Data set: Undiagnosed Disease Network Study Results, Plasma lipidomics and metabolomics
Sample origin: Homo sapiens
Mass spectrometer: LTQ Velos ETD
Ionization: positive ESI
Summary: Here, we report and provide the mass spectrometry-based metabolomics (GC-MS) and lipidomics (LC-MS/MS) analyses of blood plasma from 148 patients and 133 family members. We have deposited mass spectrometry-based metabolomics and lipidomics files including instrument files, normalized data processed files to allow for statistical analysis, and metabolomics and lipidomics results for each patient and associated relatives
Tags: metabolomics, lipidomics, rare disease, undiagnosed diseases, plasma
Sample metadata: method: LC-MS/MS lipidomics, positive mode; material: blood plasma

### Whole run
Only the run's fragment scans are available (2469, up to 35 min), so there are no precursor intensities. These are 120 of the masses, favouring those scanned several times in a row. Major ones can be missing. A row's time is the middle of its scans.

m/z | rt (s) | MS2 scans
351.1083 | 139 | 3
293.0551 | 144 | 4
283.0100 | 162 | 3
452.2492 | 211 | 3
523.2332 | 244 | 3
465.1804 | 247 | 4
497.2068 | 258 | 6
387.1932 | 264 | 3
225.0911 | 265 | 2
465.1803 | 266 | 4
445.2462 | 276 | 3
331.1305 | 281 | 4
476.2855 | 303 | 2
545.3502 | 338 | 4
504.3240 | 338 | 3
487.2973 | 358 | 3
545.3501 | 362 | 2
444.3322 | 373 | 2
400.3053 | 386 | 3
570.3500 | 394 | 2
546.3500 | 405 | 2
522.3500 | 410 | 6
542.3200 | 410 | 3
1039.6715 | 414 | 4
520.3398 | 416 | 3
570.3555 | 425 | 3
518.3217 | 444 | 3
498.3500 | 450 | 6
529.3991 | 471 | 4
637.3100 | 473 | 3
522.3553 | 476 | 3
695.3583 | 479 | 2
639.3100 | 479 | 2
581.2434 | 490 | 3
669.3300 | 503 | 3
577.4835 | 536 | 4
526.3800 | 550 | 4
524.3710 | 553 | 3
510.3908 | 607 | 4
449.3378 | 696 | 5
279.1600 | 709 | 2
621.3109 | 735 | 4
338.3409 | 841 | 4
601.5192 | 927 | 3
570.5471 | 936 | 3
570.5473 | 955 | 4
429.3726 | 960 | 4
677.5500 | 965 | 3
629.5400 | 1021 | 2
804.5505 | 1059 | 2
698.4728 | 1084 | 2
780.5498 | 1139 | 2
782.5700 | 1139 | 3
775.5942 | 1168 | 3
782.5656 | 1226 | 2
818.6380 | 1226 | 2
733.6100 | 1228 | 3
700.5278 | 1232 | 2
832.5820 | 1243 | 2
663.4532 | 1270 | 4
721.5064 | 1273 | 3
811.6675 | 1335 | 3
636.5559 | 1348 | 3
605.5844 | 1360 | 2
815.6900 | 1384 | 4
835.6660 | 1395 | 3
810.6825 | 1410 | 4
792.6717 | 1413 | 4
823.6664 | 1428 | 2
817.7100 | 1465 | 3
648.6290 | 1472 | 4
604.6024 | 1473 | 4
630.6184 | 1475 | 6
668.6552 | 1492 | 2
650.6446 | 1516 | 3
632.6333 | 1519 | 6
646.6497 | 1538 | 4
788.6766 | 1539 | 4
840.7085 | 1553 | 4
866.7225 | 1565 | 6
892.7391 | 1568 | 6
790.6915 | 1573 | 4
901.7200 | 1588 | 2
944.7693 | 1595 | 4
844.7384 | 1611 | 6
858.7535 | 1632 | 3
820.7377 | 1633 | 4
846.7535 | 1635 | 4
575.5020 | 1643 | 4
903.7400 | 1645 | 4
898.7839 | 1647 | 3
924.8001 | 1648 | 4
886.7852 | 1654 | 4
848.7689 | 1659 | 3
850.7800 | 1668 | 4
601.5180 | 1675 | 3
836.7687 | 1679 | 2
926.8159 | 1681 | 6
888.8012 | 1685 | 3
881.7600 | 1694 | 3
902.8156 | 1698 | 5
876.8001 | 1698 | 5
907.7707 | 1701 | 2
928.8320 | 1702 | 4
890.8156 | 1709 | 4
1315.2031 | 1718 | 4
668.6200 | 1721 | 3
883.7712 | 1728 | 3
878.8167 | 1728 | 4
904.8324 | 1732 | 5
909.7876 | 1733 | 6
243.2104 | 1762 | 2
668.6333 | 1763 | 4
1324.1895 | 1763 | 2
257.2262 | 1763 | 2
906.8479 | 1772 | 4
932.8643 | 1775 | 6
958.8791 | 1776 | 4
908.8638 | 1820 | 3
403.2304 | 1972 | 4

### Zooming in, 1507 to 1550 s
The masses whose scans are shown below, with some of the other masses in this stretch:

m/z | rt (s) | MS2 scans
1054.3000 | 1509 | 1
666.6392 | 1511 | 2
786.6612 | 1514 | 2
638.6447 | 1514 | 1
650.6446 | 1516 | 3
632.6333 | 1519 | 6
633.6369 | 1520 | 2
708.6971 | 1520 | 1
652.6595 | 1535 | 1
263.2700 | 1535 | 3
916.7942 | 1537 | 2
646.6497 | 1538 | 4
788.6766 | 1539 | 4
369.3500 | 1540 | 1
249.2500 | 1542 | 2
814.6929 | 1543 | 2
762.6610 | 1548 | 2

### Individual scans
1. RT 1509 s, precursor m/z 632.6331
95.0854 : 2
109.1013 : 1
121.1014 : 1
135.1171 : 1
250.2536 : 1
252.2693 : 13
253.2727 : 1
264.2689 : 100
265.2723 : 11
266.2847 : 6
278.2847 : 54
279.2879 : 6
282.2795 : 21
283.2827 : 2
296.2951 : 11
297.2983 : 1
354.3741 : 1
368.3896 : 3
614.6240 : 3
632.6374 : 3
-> Level 3: Cer 42:1;O2 | C42H83NO3 | [M+H-H2O]+.
Fragment ions: 252.2693 = C17H34N+ | 264.2689 = C18H34N+ | 266.2847 = C18H36N+ | 278.2847 = C19H36N+ | 282.2795 = C18H36NO+ | 296.2951 = C19H38NO+ | 632.6374 = C42H82NO2+ (precursor)

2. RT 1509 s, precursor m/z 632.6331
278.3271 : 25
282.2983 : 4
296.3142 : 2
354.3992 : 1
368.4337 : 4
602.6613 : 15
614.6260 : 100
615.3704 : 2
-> Ion formula probably C42H82NO2+.
Fragment ions: 614.6260 = C42H80NO+ (H2O lost)

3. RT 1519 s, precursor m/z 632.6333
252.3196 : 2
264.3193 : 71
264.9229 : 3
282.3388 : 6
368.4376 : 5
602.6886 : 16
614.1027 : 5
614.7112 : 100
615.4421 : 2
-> Ion formula probably C42H82NO2+. This scan alone may not settle the call. Some main peaks are unassigned, so the spectrum may be mixed.

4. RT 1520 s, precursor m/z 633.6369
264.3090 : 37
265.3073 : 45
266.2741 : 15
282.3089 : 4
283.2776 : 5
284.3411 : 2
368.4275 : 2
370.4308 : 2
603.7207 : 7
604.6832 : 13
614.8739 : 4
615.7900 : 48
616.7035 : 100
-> Ion formula probably C42H82NO2+. What was isolated is the M+1 isotope of that ion.

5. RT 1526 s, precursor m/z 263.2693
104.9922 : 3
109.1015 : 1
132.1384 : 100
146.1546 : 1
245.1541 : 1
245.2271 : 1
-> Ion formula probably C14H35N2O2+.
Fragment ions: 132.1384 = C7H18NO+

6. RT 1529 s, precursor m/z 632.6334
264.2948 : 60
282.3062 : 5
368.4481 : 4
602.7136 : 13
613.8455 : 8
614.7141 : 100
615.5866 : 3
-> The ion is C42H82NO2+. This scan alone may not settle the call. Some main peaks are unassigned, so the spectrum may be mixed.

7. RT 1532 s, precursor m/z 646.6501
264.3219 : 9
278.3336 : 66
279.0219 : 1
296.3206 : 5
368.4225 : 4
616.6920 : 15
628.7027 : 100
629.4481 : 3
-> The ion is C43H84NO2+. This scan alone may not settle the call. Some main peaks are unassigned, so the spectrum may be mixed.

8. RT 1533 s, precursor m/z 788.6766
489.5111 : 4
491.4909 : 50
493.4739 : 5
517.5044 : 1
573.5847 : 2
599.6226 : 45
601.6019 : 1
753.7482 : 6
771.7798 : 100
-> Ion formula probably C49H90NO6+. This scan alone may not settle the call. Some main peaks are unassigned, so the spectrum may be mixed.

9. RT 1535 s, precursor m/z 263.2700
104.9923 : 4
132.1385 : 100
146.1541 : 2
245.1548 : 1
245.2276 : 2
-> Ion formula probably C14H35N2O2+.
Fragment ions: 132.1385 = C7H18NO+

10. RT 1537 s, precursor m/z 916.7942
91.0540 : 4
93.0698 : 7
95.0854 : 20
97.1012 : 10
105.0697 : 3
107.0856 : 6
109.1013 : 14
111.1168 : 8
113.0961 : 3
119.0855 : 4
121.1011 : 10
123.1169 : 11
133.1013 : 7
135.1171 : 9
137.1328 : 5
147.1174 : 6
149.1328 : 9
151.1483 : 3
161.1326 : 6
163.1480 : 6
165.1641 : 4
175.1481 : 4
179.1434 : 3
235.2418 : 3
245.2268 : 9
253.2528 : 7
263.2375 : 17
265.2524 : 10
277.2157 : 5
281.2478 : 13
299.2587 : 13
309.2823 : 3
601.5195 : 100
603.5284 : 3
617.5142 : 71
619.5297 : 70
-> C57H106NO7+; most likely C57H102O7 as [M+NH4]+. No structure assigned.
Fragment ions: 91.0540 = C7H7+ | 93.0698 = C7H9+ | 95.0854 = C7H11+ | 97.1012 = C7H13+ | 107.0856 = C8H11+ | 109.1013 = C8H13+ | 111.1168 = C8H15+ | 119.0855 = C9H11+ | 121.1011 = C9H13+ | 123.1169 = C9H15+ | 133.1013 = C10H13+ | 135.1171 = C10H15+ | 137.1328 = C10H17+ | 147.1174 = C11H15+ | 149.1328 = C11H17+ | 161.1326 = C12H17+ | 163.1480 = C12H19+ | 165.1641 = C12H21+ | 175.1481 = C13H19+ | 245.2268 = C18H29+ | 253.2528 = C17H33O+ | 263.2375 = C18H31O+ | 265.2524 = C18H33O+ | 277.2157 = C18H29O2+ | 281.2478 = C18H33O2+ | 299.2587 = C18H35O3+ | 601.5195 = C39H69O4+ | 617.5142 = C39H69O5+ | 619.5297 = C39H71O5+

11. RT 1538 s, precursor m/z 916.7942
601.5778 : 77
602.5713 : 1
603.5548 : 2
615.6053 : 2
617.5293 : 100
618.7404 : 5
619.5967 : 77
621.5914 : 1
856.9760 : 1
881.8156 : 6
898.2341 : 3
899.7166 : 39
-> The ion is C57H106NO7+. This scan alone may not settle the call.

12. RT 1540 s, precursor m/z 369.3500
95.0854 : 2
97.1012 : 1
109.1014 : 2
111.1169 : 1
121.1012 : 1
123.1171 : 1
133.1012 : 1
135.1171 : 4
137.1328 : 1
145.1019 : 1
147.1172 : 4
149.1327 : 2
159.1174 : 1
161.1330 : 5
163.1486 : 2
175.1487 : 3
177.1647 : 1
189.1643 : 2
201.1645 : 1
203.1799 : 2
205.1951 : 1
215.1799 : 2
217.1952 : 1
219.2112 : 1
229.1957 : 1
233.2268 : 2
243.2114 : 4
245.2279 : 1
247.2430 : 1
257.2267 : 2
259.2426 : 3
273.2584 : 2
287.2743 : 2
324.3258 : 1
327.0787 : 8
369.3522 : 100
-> Tentatively Cholesterol, CC(C)CCCC(C)C1CCC2C3CC=C4CC(O)CCC4(C)C3CCC12C (C27H46O, [M+H-H2O]+).
Candidates for C27H46O [M+H-H2O]+, with the chance of each: Cholesterol, CC(C)CCCC(C)C1CCC2C3CC=C4CC(O)CCC4(C)C3CCC12C 0.60 | none of these 0.40
Fragment ions: 95.0854 = C7H11+ | 97.1012 = C7H13+ | 109.1014 = C8H13+ | 111.1169 = C8H15+ | 121.1012 = C9H13+ | 123.1171 = C9H15+ | 133.1012 = C10H13+ | 135.1171 = C10H15+ | 137.1328 = C10H17+ | 145.1019 = C11H13+ | 147.1172 = C11H15+ | 149.1327 = C11H17+ | 159.1174 = C12H15+ | 161.1330 = C12H17+ | 163.1486 = C12H19+ | 175.1487 = C13H19+ | 177.1647 = C13H21+ | 189.1643 = C14H21+ | 201.1645 = C15H21+ | 203.1799 = C15H23+ | 205.1951 = C15H25+ | 215.1799 = C16H23+ | 217.1952 = C16H25+ | 219.2112 = C16H27+ | 229.1957 = C17H25+ | 233.2268 = C17H29+ | 243.2114 = C18H27+ | 247.2430 = C18H31+ | 257.2267 = C19H29+ | 259.2426 = C19H31+ | 273.2584 = C20H33+ (C7H12 lost) | 287.2743 = C21H35+ (C6H10 lost) | 369.3522 = C27H45+ (precursor)

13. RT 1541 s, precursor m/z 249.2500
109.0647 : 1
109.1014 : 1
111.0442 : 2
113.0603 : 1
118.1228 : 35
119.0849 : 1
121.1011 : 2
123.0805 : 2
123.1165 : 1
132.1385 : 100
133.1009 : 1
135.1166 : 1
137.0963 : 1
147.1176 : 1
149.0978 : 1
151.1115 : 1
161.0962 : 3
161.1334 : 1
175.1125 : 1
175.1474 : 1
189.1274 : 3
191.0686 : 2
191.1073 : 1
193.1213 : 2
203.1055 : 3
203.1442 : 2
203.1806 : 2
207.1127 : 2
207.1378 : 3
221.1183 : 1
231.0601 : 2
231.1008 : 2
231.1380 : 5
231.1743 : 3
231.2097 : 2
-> No confident match or formula.

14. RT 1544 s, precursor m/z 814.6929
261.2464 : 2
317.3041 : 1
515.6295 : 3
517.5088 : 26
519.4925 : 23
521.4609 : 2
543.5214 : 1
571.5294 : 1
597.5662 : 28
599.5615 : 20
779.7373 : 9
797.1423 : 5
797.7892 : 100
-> Ion formula probably C51H92NO6+. Some main peaks are unassigned, so the spectrum may be mixed.

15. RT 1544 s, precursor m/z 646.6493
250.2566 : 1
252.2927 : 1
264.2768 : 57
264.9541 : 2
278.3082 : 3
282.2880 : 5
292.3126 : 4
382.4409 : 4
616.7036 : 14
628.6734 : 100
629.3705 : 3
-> Ion formula probably C43H84NO2+. This scan alone may not settle the call. Some main peaks are unassigned, so the spectrum may be mixed.

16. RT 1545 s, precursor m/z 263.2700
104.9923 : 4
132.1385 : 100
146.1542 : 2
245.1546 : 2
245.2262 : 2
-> Ion formula probably C14H35N2O2+.
Fragment ions: 132.1385 = C7H18NO+

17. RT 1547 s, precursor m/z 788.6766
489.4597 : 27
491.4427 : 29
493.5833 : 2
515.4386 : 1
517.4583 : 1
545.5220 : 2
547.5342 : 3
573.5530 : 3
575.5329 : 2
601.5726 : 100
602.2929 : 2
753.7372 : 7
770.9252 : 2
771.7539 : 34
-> The ion is C49H90NO6+. This scan alone may not settle the call.

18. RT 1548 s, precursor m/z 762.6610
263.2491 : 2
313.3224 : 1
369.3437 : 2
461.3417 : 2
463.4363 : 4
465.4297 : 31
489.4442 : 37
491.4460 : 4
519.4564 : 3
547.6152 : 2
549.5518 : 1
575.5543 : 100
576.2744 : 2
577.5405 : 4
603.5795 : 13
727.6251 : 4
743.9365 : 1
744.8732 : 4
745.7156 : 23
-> Ion formula probably C47H88NO6+. This scan alone may not settle the call. Some main peaks are unassigned, so the spectrum may be mixed.

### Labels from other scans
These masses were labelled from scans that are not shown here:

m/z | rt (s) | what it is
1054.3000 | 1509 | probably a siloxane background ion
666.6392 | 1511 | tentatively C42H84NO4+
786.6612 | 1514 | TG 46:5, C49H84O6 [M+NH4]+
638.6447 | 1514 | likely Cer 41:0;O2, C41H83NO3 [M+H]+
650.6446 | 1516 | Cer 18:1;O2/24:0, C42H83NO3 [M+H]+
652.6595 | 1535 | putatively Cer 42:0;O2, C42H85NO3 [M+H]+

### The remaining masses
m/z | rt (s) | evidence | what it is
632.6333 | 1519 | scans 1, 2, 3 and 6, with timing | probably [M+H-H2O]+ of the molecule that gives 650.6446 (Cer 18:1;O2/24:0)
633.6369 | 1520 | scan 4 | perhaps an isotope peak of C42H82NO2+
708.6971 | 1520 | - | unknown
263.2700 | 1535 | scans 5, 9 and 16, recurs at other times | tentatively C14H35N2O2+ (perhaps background, or a peak's tail)
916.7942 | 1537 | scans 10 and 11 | probably C57H102O7 [M+NH4]+
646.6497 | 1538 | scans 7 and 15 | probably C43H84NO2+ (the spectrum may be mixed)
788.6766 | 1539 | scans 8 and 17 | tentatively C49H90NO6+ (the spectrum may be mixed)
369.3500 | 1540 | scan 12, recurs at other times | tentatively Cholesterol, C27H46O [M+H-H2O]+ (perhaps background, or a peak's tail)
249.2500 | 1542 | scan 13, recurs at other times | unknown (perhaps background, or a peak's tail)
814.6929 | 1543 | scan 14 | tentatively C51H92NO6+ (the spectrum may be mixed)
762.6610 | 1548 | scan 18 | tentatively C47H88NO6+ (the spectrum may be mixed)

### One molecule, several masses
- At 1516 s, 2 masses probably come from one molecule, Cer 18:1;O2/24:0 (C42H83NO3): 650.6446 [M+H]+ and 632.6333 [M+H-H2O]+.